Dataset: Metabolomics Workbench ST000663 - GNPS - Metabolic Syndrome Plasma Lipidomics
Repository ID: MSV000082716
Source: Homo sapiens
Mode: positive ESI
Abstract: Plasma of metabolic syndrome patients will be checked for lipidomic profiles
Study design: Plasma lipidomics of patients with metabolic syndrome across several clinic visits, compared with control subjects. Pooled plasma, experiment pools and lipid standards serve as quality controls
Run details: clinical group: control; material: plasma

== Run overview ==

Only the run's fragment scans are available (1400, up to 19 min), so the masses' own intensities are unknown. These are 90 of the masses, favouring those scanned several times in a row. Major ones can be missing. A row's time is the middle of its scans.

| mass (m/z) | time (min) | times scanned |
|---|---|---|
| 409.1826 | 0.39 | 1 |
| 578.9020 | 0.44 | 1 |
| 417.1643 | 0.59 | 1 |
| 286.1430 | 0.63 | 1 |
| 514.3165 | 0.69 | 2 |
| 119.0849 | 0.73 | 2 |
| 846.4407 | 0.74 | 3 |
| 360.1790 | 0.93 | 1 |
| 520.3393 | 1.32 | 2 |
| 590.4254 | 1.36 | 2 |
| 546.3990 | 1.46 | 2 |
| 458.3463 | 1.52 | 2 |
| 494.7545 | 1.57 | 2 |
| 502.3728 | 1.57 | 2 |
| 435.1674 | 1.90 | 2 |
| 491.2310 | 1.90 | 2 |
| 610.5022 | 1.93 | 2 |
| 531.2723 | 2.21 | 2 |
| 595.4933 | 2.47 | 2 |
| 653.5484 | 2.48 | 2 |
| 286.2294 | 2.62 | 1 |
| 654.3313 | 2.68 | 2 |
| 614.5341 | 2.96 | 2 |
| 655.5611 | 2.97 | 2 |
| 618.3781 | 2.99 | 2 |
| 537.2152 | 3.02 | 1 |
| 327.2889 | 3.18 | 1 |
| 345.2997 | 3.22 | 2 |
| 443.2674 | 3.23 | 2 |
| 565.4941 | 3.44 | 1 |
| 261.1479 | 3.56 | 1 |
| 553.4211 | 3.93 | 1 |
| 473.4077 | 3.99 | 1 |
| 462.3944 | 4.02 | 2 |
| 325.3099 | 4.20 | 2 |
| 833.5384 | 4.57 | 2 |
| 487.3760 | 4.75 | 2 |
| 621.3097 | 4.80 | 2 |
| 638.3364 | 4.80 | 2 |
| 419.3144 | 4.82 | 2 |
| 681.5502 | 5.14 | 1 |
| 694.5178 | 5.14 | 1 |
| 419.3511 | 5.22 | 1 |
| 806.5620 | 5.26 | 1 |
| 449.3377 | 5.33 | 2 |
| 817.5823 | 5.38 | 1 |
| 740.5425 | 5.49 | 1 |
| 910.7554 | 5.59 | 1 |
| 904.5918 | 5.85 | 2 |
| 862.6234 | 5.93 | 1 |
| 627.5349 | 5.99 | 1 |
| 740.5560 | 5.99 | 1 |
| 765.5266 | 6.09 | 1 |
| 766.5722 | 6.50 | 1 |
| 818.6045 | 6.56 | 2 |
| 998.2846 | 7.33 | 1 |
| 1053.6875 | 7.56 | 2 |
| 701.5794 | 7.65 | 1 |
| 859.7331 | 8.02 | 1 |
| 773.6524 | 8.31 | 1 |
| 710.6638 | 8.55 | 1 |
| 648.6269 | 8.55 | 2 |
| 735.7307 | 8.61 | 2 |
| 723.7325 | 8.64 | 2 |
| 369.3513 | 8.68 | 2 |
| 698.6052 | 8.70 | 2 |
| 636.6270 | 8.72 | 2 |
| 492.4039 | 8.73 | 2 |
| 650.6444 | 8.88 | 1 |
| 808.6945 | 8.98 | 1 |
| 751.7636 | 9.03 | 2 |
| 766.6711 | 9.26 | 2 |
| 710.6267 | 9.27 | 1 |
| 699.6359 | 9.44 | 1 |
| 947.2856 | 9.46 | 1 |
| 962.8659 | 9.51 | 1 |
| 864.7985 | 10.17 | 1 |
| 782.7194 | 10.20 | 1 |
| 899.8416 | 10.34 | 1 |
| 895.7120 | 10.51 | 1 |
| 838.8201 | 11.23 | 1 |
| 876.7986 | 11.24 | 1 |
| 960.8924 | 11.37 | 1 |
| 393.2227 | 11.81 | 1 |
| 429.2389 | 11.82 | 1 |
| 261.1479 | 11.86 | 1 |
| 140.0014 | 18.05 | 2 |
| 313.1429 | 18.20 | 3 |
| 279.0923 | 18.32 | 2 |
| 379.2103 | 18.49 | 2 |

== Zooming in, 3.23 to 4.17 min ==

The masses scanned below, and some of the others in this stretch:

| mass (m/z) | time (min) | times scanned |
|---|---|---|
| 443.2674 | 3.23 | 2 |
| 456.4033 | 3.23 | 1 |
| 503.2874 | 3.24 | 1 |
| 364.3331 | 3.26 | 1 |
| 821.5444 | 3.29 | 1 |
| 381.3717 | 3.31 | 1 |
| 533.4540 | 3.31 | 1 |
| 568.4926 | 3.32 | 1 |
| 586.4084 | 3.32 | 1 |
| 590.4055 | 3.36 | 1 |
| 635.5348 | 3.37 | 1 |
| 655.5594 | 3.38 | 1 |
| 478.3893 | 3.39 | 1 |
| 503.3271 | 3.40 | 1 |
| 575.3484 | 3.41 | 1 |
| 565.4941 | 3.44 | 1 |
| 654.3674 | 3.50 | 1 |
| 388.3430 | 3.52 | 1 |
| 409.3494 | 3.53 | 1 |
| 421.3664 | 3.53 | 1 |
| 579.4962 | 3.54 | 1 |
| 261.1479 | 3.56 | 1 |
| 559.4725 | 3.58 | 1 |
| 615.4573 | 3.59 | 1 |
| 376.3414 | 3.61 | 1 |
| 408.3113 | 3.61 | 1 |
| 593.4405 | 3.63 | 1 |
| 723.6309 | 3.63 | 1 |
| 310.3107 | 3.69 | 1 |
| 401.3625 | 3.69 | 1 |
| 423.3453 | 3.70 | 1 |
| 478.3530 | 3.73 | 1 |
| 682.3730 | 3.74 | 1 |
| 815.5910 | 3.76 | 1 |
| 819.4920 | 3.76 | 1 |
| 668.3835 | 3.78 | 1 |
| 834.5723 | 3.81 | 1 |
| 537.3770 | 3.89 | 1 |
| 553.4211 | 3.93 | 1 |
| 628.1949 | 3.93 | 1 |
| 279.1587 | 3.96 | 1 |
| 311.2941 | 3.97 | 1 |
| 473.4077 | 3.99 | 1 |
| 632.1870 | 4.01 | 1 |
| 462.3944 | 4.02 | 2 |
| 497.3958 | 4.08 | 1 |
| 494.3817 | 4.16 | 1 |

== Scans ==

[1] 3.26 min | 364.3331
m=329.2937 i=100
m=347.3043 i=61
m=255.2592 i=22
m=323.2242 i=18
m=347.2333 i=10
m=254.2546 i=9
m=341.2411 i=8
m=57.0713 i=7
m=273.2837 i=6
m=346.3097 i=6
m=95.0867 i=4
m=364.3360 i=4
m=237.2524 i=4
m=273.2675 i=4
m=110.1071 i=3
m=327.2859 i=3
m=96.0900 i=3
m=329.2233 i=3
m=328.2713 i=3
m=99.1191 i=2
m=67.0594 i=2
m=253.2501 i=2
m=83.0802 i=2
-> Best ion formula, uncertain: C20H47NO2P+. This ion alone may not settle the call.

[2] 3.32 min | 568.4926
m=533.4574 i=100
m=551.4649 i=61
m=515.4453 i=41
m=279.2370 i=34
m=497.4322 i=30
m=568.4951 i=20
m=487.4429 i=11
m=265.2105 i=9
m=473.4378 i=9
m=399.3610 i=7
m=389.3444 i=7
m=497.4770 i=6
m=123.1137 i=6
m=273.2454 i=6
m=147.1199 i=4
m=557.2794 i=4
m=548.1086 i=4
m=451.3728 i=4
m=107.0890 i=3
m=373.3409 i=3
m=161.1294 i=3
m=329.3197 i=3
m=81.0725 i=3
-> Ion C34H66NO5+, likely [M+NH4]+ of C34H62O5; structure open. This scan alone may not settle the call. Confidence 0.84.
Assigned peaks: m/z 473.4378 C32H57O2+; m/z 515.4453 C34H59O3+ (2 H2O + NH3 lost); m/z 533.4574 C34H61O4+ (H2O + NH3 lost); m/z 568.4951 C34H66NO5+ precursor

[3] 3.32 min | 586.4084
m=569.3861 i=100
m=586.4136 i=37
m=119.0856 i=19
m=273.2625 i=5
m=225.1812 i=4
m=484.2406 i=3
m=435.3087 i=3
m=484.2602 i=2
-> Neutral losses: NH3 to 569.3861. Low-mass fragments fit 119.0856 C9H11+. No formula scored well. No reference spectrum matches.

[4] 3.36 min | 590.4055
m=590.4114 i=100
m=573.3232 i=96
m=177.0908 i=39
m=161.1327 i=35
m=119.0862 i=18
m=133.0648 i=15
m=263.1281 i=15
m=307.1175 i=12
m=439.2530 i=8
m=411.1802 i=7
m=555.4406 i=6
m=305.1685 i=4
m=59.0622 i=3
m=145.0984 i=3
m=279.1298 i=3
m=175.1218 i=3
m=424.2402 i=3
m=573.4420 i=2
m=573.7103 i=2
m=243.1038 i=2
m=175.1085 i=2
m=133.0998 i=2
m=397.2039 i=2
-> Low-mass fragments fit 161.1327 C12H17+, 119.0862 C9H11+. No formula scored well. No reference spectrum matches.

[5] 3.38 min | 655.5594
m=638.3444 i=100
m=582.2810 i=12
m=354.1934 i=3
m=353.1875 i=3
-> Best ion formula, uncertain: C38H75N2O6+. This ion alone may not settle the call. Much of the strong signal is not assigned to this ion.

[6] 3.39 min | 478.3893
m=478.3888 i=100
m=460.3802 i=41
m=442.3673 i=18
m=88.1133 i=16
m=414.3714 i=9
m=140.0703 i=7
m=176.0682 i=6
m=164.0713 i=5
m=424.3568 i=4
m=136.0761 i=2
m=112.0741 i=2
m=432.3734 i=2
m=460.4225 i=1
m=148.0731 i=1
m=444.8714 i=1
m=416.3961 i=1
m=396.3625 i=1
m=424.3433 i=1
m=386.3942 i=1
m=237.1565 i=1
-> Ion formula C29H52NO4+; adduct and structure open. Confidence 0.99. Class: Steroids and steroid derivatives.
Assigned peaks: m/z 136.0761 C8H10NO+; m/z 140.0703 C7H10NO2+; m/z 164.0713 C9H10NO2+; m/z 424.3568 C29H46NO+ (3 H2O lost); m/z 442.3673 C29H48NO2+ (2 H2O lost); m/z 460.3802 C29H50NO3+ (H2O lost); m/z 478.3888 C29H52NO4+ precursor

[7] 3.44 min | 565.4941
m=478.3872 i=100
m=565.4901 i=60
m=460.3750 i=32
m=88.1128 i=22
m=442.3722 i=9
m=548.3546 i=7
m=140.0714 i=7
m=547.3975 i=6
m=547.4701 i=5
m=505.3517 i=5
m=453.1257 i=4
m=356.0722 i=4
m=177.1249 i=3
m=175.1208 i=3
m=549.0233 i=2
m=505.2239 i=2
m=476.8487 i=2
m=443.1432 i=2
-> Low-mass fragments fit 140.0714 C7H10NO2+, 88.1128 C5H14N+. No formula scored well. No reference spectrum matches.

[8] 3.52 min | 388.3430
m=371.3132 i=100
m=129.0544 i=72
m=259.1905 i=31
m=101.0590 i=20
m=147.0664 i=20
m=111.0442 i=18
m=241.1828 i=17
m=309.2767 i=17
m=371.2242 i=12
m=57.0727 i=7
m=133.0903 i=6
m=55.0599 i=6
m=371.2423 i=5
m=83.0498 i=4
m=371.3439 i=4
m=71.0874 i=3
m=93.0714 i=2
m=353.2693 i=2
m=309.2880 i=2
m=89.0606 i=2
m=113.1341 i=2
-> Best ion formula, uncertain: C22H46NO4+. This ion alone may not settle the call. Confidence 0.59.
Assigned peaks: m/z 83.0498 C5H7O+; m/z 101.0590 C5H9O2+; m/z 111.0442 C6H7O2+; m/z 129.0544 C6H9O3+; m/z 147.0664 C6H11O4+; m/z 259.1905 C14H27O4+ (C8H19N lost)

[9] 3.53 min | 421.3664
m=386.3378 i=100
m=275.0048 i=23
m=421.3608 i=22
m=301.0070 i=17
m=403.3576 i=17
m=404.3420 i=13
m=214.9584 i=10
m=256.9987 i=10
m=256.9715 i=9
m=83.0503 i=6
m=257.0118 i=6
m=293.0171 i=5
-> Neutral losses: NH3 to 404.3420, H2O to 403.3576. No formula scored well. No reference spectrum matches.

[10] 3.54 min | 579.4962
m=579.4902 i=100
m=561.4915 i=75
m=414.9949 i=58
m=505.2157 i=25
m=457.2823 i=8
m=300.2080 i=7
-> Best ion formula, uncertain: C36H67O5+.

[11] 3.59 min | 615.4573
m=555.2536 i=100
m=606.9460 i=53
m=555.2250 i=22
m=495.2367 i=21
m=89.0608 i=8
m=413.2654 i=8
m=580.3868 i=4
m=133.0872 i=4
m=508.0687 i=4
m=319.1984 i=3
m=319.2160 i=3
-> Best ion formula, uncertain: C36H64NaO6+. This spectrum alone may not be enough to confirm it.

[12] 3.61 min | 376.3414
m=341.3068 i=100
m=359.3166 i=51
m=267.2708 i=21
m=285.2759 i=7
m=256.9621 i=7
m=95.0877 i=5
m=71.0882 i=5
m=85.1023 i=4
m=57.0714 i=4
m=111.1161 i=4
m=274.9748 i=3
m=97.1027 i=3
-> Ion formula C21H46NO4+; adduct and structure open. This ion alone may not settle the call. Confidence 0.93.
Assigned peaks: m/z 341.3068 C21H41O3+ (H2O + NH3 lost); m/z 359.3166 C21H43O4+ (NH3 lost)

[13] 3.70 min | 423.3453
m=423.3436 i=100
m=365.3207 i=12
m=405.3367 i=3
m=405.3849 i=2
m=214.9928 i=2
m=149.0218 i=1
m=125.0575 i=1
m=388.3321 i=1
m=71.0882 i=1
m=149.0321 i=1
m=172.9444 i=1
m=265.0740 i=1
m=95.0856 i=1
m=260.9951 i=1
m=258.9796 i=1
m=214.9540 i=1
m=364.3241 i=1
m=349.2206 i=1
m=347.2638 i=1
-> Best ion formula, uncertain: C24H48NaO4+. This ion alone may not settle the call.

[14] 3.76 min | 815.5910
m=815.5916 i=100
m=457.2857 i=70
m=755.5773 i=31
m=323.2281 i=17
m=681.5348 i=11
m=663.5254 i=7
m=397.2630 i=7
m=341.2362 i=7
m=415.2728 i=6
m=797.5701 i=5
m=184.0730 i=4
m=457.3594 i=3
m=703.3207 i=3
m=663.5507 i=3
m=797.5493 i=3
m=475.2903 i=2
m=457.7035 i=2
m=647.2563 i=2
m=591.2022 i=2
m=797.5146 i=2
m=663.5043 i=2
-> Ion C44H84N2O9P+, likely [M+NH4]+ of C44H80NO9P; structure open. This scan alone may not settle the call. Confidence 0.71.
Assigned peaks: m/z 184.0730 C5H15NO4P+; m/z 415.2728 C21H40N2O4P+; m/z 457.2857 C23H42N2O5P+; m/z 663.5254 C39H72N2O4P+ (C5H12O5 lost); m/z 815.5916 C44H84N2O9P+ precursor

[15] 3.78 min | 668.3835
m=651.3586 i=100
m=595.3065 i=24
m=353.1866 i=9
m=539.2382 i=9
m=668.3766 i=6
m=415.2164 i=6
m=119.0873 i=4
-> Neutral losses: NH3 to 651.3586. No formula scored well. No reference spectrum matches.

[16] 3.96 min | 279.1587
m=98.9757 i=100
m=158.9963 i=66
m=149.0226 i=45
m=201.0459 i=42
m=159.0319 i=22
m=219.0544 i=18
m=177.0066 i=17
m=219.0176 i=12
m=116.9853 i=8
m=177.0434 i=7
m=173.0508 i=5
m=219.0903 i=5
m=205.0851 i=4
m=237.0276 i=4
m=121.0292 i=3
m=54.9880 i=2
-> Probably not a sample metabolite as such: calcium adduct ion, CaC10H27N2O4+. Confidence 0.73.

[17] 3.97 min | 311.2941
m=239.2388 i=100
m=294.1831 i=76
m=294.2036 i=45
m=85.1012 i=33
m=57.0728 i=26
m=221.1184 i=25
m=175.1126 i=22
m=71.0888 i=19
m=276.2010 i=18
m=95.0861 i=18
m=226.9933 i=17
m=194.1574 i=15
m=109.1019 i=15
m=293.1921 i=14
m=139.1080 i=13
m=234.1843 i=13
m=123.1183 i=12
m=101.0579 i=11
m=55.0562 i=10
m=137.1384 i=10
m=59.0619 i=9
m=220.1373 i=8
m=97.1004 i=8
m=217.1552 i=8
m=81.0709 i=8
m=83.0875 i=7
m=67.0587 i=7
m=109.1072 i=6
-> Low-mass fragments fit 109.1019 C8H13+, 95.0861 C7H11+, 85.1012 C6H13+. No formula scored well. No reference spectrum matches.

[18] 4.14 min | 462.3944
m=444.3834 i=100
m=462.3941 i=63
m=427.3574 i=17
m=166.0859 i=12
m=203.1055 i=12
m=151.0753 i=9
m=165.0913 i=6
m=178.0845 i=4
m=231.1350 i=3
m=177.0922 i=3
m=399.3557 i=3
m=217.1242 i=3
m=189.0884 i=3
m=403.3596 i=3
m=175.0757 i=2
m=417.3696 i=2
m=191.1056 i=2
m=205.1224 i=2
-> Best ion formula, uncertain: C29H52NO3+. Confidence 0.67.
Assigned peaks: m/z 151.0753 C9H11O2+; m/z 165.0913 C10H13O2+; m/z 166.0859 C9H12NO2+; m/z 427.3574 C29H47O2+ (H2O + NH3 lost); m/z 444.3834 C29H50NO2+ (H2O lost); m/z 462.3941 C29H52NO3+ precursor

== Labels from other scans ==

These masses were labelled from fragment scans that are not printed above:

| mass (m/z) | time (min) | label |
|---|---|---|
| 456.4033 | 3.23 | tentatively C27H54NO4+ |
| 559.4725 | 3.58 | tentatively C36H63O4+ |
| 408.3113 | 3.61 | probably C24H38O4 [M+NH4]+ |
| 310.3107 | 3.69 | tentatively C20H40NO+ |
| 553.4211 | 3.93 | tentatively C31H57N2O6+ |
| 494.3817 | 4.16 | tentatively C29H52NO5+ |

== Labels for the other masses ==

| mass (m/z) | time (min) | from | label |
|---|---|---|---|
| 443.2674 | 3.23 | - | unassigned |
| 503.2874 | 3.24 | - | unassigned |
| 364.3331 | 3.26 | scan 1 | tentatively C20H47NO2P+ |
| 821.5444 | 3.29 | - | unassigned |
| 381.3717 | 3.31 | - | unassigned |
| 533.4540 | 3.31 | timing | probably [M+H-H2O]+ of the molecule that gives 568.4926 (C34H62O5) |
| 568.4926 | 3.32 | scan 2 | probably C34H62O5 [M+NH4]+ |
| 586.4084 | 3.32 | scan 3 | unassigned |
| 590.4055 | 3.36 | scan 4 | unassigned |
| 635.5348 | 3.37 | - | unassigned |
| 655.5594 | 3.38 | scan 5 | tentatively C38H75N2O6+ (the spectrum may be mixed) |
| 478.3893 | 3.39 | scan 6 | C29H52NO4+ |
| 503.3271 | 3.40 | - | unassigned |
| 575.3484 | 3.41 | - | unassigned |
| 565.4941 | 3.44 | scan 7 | unassigned |
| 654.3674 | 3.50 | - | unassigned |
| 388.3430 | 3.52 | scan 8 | tentatively C22H46NO4+ |
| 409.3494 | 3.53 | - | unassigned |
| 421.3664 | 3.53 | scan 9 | unassigned |
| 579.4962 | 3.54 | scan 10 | tentatively C36H67O5+ |
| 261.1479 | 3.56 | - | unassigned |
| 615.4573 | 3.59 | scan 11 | tentatively C36H64NaO6+ |
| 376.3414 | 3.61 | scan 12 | probably C21H46NO4+ |
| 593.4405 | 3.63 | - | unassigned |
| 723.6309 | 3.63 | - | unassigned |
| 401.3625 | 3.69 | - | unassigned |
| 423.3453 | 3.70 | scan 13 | tentatively C24H48NaO4+ |
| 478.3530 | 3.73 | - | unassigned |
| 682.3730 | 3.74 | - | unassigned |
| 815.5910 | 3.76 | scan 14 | probably C44H80NO9P [M+NH4]+ |
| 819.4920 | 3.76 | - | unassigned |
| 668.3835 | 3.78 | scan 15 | unassigned |
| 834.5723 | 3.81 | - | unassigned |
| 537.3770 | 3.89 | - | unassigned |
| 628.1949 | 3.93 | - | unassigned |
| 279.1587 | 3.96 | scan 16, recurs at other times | probably a calcium adduct ion (perhaps background, or a peak's tail) |
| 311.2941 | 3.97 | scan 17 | unassigned |
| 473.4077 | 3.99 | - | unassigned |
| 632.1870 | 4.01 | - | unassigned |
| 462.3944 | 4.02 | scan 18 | tentatively C29H52NO3+ |
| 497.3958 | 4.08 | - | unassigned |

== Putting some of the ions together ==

- At 3.32 min, 2 masses probably come from one molecule, C34H62O5: 568.4926 [M+NH4]+ and 533.4540 [M+H-H2O]+.